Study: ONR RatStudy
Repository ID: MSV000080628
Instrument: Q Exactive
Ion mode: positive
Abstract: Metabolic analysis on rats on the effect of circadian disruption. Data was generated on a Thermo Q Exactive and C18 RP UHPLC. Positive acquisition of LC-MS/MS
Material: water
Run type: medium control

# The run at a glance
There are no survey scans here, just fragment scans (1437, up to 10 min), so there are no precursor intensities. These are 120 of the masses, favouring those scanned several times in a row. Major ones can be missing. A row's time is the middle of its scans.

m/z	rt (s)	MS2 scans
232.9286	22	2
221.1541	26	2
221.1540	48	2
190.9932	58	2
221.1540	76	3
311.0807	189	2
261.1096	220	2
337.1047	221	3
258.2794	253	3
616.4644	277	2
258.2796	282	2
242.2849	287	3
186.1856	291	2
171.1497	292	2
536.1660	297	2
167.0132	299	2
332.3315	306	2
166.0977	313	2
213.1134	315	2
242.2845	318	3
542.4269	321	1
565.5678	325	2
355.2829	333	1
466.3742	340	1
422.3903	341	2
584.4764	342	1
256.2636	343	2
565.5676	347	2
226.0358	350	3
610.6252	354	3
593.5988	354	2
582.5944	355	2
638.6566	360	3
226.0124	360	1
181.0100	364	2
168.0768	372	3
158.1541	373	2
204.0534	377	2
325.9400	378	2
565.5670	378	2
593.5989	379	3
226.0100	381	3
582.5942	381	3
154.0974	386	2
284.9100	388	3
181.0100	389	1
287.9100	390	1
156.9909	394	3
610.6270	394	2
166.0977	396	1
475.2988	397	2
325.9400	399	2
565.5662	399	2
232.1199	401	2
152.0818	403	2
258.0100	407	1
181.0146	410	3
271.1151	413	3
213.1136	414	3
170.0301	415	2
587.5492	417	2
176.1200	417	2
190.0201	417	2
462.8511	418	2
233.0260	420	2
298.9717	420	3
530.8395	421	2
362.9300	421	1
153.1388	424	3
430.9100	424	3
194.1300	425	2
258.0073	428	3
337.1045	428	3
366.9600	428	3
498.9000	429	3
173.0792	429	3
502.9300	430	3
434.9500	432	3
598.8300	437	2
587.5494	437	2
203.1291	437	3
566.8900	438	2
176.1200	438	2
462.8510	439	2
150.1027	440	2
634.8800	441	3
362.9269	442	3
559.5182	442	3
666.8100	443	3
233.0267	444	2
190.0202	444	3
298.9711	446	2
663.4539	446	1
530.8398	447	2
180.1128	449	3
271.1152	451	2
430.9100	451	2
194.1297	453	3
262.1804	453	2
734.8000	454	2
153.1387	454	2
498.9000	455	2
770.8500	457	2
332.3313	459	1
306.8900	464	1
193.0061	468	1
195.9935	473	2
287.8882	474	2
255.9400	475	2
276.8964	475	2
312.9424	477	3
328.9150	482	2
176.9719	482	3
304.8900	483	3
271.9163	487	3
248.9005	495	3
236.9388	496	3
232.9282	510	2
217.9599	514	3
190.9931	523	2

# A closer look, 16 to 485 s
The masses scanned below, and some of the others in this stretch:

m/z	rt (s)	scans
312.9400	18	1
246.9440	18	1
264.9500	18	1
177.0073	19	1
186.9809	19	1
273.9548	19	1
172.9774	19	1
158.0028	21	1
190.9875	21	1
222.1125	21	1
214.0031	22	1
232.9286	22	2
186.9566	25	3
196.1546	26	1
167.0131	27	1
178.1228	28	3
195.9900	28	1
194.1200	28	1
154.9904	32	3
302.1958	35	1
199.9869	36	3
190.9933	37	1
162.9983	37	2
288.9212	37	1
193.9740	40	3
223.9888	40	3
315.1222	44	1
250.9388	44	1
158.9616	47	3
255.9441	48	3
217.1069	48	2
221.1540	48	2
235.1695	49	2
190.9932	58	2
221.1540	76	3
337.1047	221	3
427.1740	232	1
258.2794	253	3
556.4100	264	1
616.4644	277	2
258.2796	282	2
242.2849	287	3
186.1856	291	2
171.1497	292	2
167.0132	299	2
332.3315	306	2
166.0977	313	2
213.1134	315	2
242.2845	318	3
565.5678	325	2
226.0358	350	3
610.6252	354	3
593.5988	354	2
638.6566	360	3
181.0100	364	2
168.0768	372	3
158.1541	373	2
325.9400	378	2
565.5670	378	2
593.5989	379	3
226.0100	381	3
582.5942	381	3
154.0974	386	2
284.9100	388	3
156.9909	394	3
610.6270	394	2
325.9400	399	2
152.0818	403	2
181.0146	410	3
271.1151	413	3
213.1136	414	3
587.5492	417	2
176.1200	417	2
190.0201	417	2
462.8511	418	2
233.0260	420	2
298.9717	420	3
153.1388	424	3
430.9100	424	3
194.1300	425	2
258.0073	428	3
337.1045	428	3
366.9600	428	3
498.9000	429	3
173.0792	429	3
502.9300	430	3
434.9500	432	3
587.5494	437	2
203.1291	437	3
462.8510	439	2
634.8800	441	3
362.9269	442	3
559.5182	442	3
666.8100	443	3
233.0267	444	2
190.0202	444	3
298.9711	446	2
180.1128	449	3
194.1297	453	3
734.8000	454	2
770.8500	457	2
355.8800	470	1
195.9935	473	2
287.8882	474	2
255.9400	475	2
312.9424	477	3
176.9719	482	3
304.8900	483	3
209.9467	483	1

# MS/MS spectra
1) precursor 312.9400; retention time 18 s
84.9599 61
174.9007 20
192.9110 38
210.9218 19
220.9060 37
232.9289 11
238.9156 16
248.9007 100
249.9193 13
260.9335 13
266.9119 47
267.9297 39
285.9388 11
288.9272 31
Likely inorganic or metal-containing ion. (p = 0.80)

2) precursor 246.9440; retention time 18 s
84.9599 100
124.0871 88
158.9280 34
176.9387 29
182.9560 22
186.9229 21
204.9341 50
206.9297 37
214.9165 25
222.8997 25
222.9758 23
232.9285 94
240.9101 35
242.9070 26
Likely inorganic or metal-containing ion. (p = 0.80)

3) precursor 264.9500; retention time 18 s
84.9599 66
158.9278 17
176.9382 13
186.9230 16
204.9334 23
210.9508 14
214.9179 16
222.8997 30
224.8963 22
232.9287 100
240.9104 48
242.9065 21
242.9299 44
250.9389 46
Likely inorganic or metal-containing ion. (p = 0.80)

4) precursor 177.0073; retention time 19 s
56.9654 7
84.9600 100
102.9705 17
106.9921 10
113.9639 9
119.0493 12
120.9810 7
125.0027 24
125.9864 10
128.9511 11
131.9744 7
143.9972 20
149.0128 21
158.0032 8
Probably not a sample metabolite as such: calcium adduct ion, CaC4H9O5+. (p = 0.85)

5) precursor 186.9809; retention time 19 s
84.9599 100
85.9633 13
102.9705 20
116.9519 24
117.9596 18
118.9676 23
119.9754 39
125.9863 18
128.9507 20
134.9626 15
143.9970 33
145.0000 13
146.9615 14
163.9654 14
Likely inorganic or metal-containing ion. (p = 0.80)

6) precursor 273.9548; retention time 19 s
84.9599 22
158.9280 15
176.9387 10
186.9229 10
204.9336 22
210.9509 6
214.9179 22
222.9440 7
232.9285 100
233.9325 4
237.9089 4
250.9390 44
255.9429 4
Likely inorganic or metal-containing ion. (p = 0.80)

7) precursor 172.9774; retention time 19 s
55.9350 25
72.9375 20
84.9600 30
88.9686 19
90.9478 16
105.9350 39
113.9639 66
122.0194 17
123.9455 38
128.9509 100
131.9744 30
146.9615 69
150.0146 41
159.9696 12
Likely inorganic or metal-containing ion. (p = 0.80)

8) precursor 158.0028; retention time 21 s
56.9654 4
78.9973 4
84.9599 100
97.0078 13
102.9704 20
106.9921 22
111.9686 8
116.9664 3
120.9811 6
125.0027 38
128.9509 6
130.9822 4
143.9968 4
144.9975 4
Probably not a sample metabolite as such: calcium adduct ion, CaC6H4N3+. (p = 0.67)

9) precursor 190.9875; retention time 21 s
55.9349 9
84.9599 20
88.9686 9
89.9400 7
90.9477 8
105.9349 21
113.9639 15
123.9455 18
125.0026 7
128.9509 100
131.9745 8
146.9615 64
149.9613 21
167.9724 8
Likely inorganic or metal-containing ion. (p = 0.80)

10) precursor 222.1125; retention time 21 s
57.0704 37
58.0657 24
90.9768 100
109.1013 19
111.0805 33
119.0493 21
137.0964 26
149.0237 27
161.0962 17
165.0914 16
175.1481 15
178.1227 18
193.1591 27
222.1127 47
Ion C12H16NO3+, likely [M+H]+ of C12H15NO3; structure open. (p = 0.77).
Peaks: 57.0704 C4H9+ | 58.0657 C3H8N+ | 109.1013 C8H13+ | 111.0805 C7H11O+ | 119.0493 C8H7O+ | 137.0964 C9H13O+ (C3H3NO2 lost) | 149.0237 C8H5O3+ (C4H11N lost) | 161.0962 C11H13O+ (CH3NO2 lost) | 165.0914 C10H13O2+ (C2H3NO lost) | 178.1227 C11H16NO+ (CO2 lost) | 222.1127 C12H16NO3+ precursor

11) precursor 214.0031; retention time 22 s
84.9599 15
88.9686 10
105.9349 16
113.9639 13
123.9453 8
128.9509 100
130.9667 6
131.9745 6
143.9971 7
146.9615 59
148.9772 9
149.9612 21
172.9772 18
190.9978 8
Likely inorganic or metal-containing ion. (p = 0.80)

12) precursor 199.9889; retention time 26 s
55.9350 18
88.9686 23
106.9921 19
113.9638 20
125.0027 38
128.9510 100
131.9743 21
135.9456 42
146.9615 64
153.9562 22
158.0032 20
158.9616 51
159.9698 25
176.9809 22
Likely inorganic or metal-containing ion. (p = 0.80)

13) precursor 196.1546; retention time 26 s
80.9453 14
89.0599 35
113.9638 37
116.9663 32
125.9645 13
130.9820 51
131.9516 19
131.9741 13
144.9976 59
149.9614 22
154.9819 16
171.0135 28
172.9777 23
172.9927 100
Best ion formula, uncertain: C8H22NO4+. The call may need more than this one scan. Some main peaks are unassigned, so the spectrum may be mixed.

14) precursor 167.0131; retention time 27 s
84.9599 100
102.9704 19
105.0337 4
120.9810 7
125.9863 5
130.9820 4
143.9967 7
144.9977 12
Likely inorganic or metal-containing ion. (p = 0.80)

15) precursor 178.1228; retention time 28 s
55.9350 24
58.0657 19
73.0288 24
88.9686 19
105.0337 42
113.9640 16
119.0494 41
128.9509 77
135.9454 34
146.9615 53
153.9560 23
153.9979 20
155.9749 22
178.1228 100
Ion formula C11H16NO+; adduct and structure open. Some main peaks are unassigned, so the spectrum may be mixed.

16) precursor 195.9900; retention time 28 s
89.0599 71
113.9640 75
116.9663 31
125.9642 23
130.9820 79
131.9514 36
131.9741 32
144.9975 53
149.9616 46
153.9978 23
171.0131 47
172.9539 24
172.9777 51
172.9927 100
Likely inorganic or metal-containing ion. (p = 0.80)

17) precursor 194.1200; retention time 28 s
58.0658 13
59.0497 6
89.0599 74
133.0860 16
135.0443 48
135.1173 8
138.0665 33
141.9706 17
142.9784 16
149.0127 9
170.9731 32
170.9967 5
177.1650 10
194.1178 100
Ion C11H16NO2+, likely [M+H]+ of C11H15NO2; structure open. (p = 0.84).
Candidates for C11H15NO2 [M+H]+, with the chance of each: 0.11 4-[2-(methylamino)propyl]benzoic acid, CNC(C)Cc1ccc(C(=O)O)cc1 | 0.89 other
Peaks: 58.0658 C3H8N+ | 59.0497 C3H7O+ | 135.0443 C8H7O2+ (C3H9N lost) | 135.1173 C10H15+ (CHNO2 lost) | 194.1178 C11H16NO2+ precursor

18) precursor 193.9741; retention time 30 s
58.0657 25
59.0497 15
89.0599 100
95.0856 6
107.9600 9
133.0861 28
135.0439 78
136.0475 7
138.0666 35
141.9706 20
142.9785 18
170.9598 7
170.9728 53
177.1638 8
No annotation.

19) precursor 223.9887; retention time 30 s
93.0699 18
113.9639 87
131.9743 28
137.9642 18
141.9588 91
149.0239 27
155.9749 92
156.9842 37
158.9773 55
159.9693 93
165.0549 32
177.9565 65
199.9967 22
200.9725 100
Likely inorganic or metal-containing ion. (p = 0.80)

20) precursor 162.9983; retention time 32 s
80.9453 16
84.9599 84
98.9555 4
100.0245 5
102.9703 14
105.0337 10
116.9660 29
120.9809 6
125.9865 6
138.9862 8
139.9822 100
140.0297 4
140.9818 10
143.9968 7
Likely inorganic or metal-containing ion. A better scan would help confirm this. (p = 0.78)

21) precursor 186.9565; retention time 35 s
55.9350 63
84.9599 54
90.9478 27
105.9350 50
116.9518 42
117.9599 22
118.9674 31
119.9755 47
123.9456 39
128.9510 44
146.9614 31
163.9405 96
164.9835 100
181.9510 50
Likely inorganic or metal-containing ion. (p = 0.80)

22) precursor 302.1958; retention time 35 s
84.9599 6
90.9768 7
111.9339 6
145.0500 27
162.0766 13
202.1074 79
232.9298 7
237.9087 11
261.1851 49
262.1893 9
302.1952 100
[M+H]+ of C15H27NO5; best candidate, uncertain: CC1(C)CC(O)CC(C)(C)N1CCOC(=O)CCC(=O)O. A better scan would help confirm this. (p = 0.64).
Candidates for C15H27NO5 [M+H]+, with the chance of each: 0.64 CC1(C)CC(O)CC(C)(C)N1CCOC(=O)CCC(=O)O | 0.36 other
Peaks: 145.0500 C6H9O4+ | 162.0766 C6H12NO4+ | 202.1074 C9H16NO4+ | 302.1952 C15H28NO5+ precursor

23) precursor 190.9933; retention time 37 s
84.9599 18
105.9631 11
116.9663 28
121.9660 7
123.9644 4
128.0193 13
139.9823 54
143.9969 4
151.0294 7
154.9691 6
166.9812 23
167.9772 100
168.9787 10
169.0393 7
Likely inorganic or metal-containing ion. (p = 0.80)

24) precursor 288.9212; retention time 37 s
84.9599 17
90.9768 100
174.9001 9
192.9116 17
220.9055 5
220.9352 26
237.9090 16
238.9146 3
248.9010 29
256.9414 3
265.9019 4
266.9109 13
Likely inorganic or metal-containing ion. (p = 0.80)

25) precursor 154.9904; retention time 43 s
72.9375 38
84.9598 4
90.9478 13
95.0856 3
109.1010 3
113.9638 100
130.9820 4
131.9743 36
Likely inorganic or metal-containing ion. (p = 0.80)

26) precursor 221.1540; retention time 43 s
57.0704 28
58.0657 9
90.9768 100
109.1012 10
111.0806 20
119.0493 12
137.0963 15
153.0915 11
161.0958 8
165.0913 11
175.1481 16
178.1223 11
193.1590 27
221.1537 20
Ion formula C14H21O2+; adduct and structure open. (p = 0.98).
Peaks: 57.0704 C4H9+ | 109.1012 C8H13+ | 111.0806 C7H11O+ | 119.0493 C8H7O+ | 137.0963 C9H13O+ (C5H8O lost) | 153.0915 C9H13O2+ (C5H8 lost) | 161.0958 C11H13O+ (C3H8O lost) | 165.0913 C10H13O2+ (C4H8 lost) | 175.1481 C13H19+ (CH2O2 lost) | 193.1590 C13H21O+ (CO lost) | 221.1537 C14H21O2+ precursor

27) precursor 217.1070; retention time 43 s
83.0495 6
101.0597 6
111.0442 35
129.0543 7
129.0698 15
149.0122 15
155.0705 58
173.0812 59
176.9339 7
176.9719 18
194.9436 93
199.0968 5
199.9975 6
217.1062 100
Best ion formula, uncertain: C10H17O5+. A better scan would help confirm this. (p = 0.85).
Peaks: 83.0495 C5H7O+ | 101.0597 C5H9O2+ | 111.0442 C6H7O2+ | 129.0543 C6H9O3+ (C4H8O2 lost) | 155.0705 C8H11O3+ (C2H6O2 lost) | 173.0812 C8H13O4+ (C2H4O lost) | 199.0968 C10H15O4+ (H2O lost) | 217.1062 C10H17O5+ precursor

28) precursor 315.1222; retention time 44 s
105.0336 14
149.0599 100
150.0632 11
[M+H]+ of C18H18O5; probably Diethylene glycol dibenzoate, O=C(OCCOCCOC(=O)c1ccccc1)c1ccccc1 or a near isomer. (p = 0.89).
Candidates for C18H18O5 [M+H]+, with the chance of each: 0.42 Diethylene glycol dibenzoate, O=C(OCCOCCOC(=O)c1ccccc1)c1ccccc1 | 0.58 other
Peaks: 105.0336 C7H5O+ | 149.0599 C9H9O2+

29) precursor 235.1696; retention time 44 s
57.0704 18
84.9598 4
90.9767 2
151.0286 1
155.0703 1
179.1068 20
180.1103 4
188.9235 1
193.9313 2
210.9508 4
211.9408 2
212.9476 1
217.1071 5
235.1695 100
[M+H]+ of C15H22O2; best candidate, uncertain: 3,5-Ditert-butyl-4-hydroxybenzaldehyde, CC(C)(C)c1cc(C=O)cc(C(C)(C)C)c1O. (p = 0.52).
Candidates for C15H22O2 [M+H]+, with the chance of each: 0.52 3,5-Ditert-butyl-4-hydroxybenzaldehyde, CC(C)(C)c1cc(C=O)cc(C(C)(C)C)c1O | 0.13 3,5-Di-tert-butylsalicylaldehyde, CC(C)(C)c1cc(C=O)c(O)c(C(C)(C)C)c1 | 0.35 other
Peaks: 57.0704 C4H9+ | 179.1068 C11H15O2+ (C4H8 lost) | 235.1695 C15H23O2+ precursor

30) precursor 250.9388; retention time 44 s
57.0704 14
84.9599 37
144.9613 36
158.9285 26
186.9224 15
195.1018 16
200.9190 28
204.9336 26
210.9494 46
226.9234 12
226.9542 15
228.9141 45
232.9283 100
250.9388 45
Likely inorganic or metal-containing ion. (p = 0.80)

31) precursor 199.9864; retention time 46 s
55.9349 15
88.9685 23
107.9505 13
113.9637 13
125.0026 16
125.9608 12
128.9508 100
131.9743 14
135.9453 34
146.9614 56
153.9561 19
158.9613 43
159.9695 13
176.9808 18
Likely inorganic or metal-containing ion. (p = 0.80)

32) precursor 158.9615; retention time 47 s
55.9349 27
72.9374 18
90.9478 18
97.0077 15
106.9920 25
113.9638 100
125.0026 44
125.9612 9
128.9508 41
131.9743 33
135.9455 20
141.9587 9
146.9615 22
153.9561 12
Likely salt cluster ion. (p = 0.80)

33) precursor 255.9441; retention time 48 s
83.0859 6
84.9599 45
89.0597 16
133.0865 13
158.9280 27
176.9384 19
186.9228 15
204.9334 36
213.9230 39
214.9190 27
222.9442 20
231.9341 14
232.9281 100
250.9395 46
Likely inorganic or metal-containing ion. (p = 0.80)

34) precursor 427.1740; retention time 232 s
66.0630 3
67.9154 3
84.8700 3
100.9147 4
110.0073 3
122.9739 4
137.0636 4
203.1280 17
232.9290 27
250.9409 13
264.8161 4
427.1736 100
Ion formula C22H28NaO7+; adduct and structure open. This ion alone may not settle the call.

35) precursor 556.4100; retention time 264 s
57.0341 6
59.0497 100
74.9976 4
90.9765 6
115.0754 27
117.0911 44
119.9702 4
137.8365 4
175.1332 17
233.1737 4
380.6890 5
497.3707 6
Low-mass fragments fit 117.0911 C6H13O2+, 115.0754 C6H11O2+, 59.0497 C3H7O+, 57.0341 C3H5O+.

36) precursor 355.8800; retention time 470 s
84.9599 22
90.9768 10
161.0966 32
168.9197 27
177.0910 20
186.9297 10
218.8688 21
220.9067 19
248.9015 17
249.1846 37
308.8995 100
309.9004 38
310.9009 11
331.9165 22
Likely inorganic or metal-containing ion. (p = 0.65)

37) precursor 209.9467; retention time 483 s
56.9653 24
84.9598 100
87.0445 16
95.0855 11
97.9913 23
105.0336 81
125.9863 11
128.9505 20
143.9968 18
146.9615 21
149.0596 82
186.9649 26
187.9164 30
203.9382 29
No confident match or formula.

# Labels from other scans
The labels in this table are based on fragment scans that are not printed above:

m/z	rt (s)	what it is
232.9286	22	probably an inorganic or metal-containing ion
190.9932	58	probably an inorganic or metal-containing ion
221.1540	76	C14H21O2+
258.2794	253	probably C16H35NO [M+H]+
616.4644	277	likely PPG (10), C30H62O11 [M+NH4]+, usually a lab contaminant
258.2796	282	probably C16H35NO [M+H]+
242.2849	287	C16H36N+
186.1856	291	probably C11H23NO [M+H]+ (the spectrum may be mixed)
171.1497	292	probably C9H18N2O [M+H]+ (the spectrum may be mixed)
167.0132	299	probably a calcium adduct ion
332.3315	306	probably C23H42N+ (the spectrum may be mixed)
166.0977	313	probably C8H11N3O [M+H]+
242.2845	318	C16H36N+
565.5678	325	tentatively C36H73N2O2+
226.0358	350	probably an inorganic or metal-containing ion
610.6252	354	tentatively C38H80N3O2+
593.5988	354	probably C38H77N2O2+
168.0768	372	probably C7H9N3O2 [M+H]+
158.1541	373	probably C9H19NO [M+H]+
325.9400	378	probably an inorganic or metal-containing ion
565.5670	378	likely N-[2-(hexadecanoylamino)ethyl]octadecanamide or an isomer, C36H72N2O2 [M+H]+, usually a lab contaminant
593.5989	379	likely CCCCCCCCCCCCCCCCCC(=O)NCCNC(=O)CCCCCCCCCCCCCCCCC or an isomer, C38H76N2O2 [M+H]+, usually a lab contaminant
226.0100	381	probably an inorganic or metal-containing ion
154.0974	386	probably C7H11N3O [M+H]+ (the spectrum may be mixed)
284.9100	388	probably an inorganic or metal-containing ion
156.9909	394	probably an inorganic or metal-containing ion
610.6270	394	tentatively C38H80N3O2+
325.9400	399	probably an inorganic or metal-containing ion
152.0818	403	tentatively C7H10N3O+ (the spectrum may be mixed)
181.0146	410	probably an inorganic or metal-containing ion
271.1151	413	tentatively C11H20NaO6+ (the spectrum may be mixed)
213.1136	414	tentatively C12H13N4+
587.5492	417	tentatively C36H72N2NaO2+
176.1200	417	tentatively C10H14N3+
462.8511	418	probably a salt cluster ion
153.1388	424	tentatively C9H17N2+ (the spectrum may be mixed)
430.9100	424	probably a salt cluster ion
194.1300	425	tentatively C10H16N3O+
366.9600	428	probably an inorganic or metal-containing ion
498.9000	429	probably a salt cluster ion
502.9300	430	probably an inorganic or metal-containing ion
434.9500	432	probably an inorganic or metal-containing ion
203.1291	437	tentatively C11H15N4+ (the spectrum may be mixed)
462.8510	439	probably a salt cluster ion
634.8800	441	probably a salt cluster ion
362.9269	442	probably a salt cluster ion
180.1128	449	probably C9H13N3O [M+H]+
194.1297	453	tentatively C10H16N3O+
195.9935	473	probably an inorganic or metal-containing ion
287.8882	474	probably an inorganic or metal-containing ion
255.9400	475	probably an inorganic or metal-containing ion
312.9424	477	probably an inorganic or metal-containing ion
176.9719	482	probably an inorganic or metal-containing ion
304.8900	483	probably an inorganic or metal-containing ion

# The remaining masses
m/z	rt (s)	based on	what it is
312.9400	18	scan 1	probably an inorganic or metal-containing ion
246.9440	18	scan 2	probably an inorganic or metal-containing ion
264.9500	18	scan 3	probably an inorganic or metal-containing ion
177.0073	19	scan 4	probably a calcium adduct ion
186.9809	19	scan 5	probably an inorganic or metal-containing ion
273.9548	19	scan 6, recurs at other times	probably an inorganic or metal-containing ion (perhaps background, or a peak's tail)
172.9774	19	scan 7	probably an inorganic or metal-containing ion
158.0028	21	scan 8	probably a calcium adduct ion
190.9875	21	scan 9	probably an inorganic or metal-containing ion
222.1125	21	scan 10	probably C12H15NO3 [M+H]+
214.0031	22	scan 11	probably an inorganic or metal-containing ion
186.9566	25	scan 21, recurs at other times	probably an inorganic or metal-containing ion (perhaps background, or a peak's tail)
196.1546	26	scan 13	tentatively C8H22NO4+ (the spectrum may be mixed)
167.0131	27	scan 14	probably an inorganic or metal-containing ion
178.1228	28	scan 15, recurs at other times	probably C11H16NO+ (the spectrum may be mixed) (perhaps background, or a peak's tail)
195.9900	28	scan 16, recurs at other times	probably an inorganic or metal-containing ion (perhaps background, or a peak's tail)
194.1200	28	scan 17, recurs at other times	probably C11H15NO2 [M+H]+ (perhaps background, or a peak's tail)
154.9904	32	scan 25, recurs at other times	probably an inorganic or metal-containing ion (perhaps background, or a peak's tail)
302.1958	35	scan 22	tentatively CC1(C)CC(O)CC(C)(C)N1CCOC(=O)CCC(=O)O, C15H27NO5 [M+H]+, usually a lab contaminant
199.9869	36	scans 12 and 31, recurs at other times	probably an inorganic or metal-containing ion (perhaps background, or a peak's tail)
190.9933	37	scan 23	probably an inorganic or metal-containing ion
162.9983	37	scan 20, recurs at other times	probably an inorganic or metal-containing ion (perhaps background, or a peak's tail)
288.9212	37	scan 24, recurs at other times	probably an inorganic or metal-containing ion (perhaps background, or a peak's tail)
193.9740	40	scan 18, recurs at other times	unknown (perhaps background, or a peak's tail)
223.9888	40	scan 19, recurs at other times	probably an inorganic or metal-containing ion (perhaps background, or a peak's tail)
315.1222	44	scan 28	likely Diethylene glycol dibenzoate or an isomer, C18H18O5 [M+H]+, usually a lab contaminant
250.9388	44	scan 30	probably an inorganic or metal-containing ion
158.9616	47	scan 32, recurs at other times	probably a salt cluster ion (perhaps background, or a peak's tail)
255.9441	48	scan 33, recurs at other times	probably an inorganic or metal-containing ion (perhaps background, or a peak's tail)
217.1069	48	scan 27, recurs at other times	tentatively C10H17O5+ (perhaps background, or a peak's tail)
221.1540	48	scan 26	C14H21O2+
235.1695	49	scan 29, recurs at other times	tentatively 3,5-Ditert-butyl-4-hydroxybenzaldehyde, C15H22O2 [M+H]+, usually a lab contaminant (perhaps background, or a peak's tail)
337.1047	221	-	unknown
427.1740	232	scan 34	probably C22H28NaO7+
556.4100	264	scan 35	unknown
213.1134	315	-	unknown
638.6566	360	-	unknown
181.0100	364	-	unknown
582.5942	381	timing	probably [M+NH4]+ of the molecule that gives 565.5670 (likely N-[2-(hexadecanoylamino)ethyl]octadecanamide or an isomer), usually a lab contaminant
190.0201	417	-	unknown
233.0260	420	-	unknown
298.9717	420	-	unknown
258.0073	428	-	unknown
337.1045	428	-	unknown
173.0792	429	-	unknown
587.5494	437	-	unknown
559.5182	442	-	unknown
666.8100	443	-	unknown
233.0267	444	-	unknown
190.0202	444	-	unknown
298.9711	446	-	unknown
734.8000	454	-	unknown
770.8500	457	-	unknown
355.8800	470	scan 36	probably an inorganic or metal-containing ion
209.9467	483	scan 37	unknown

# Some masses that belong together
- At 378 s, 2 masses probably come from one molecule, likely N-[2-(hexadecanoylamino)ethyl]octadecanamide or an isomer (C36H72N2O2), usually a lab contaminant: 565.5670 [M+H]+ and 582.5942 [M+NH4]+.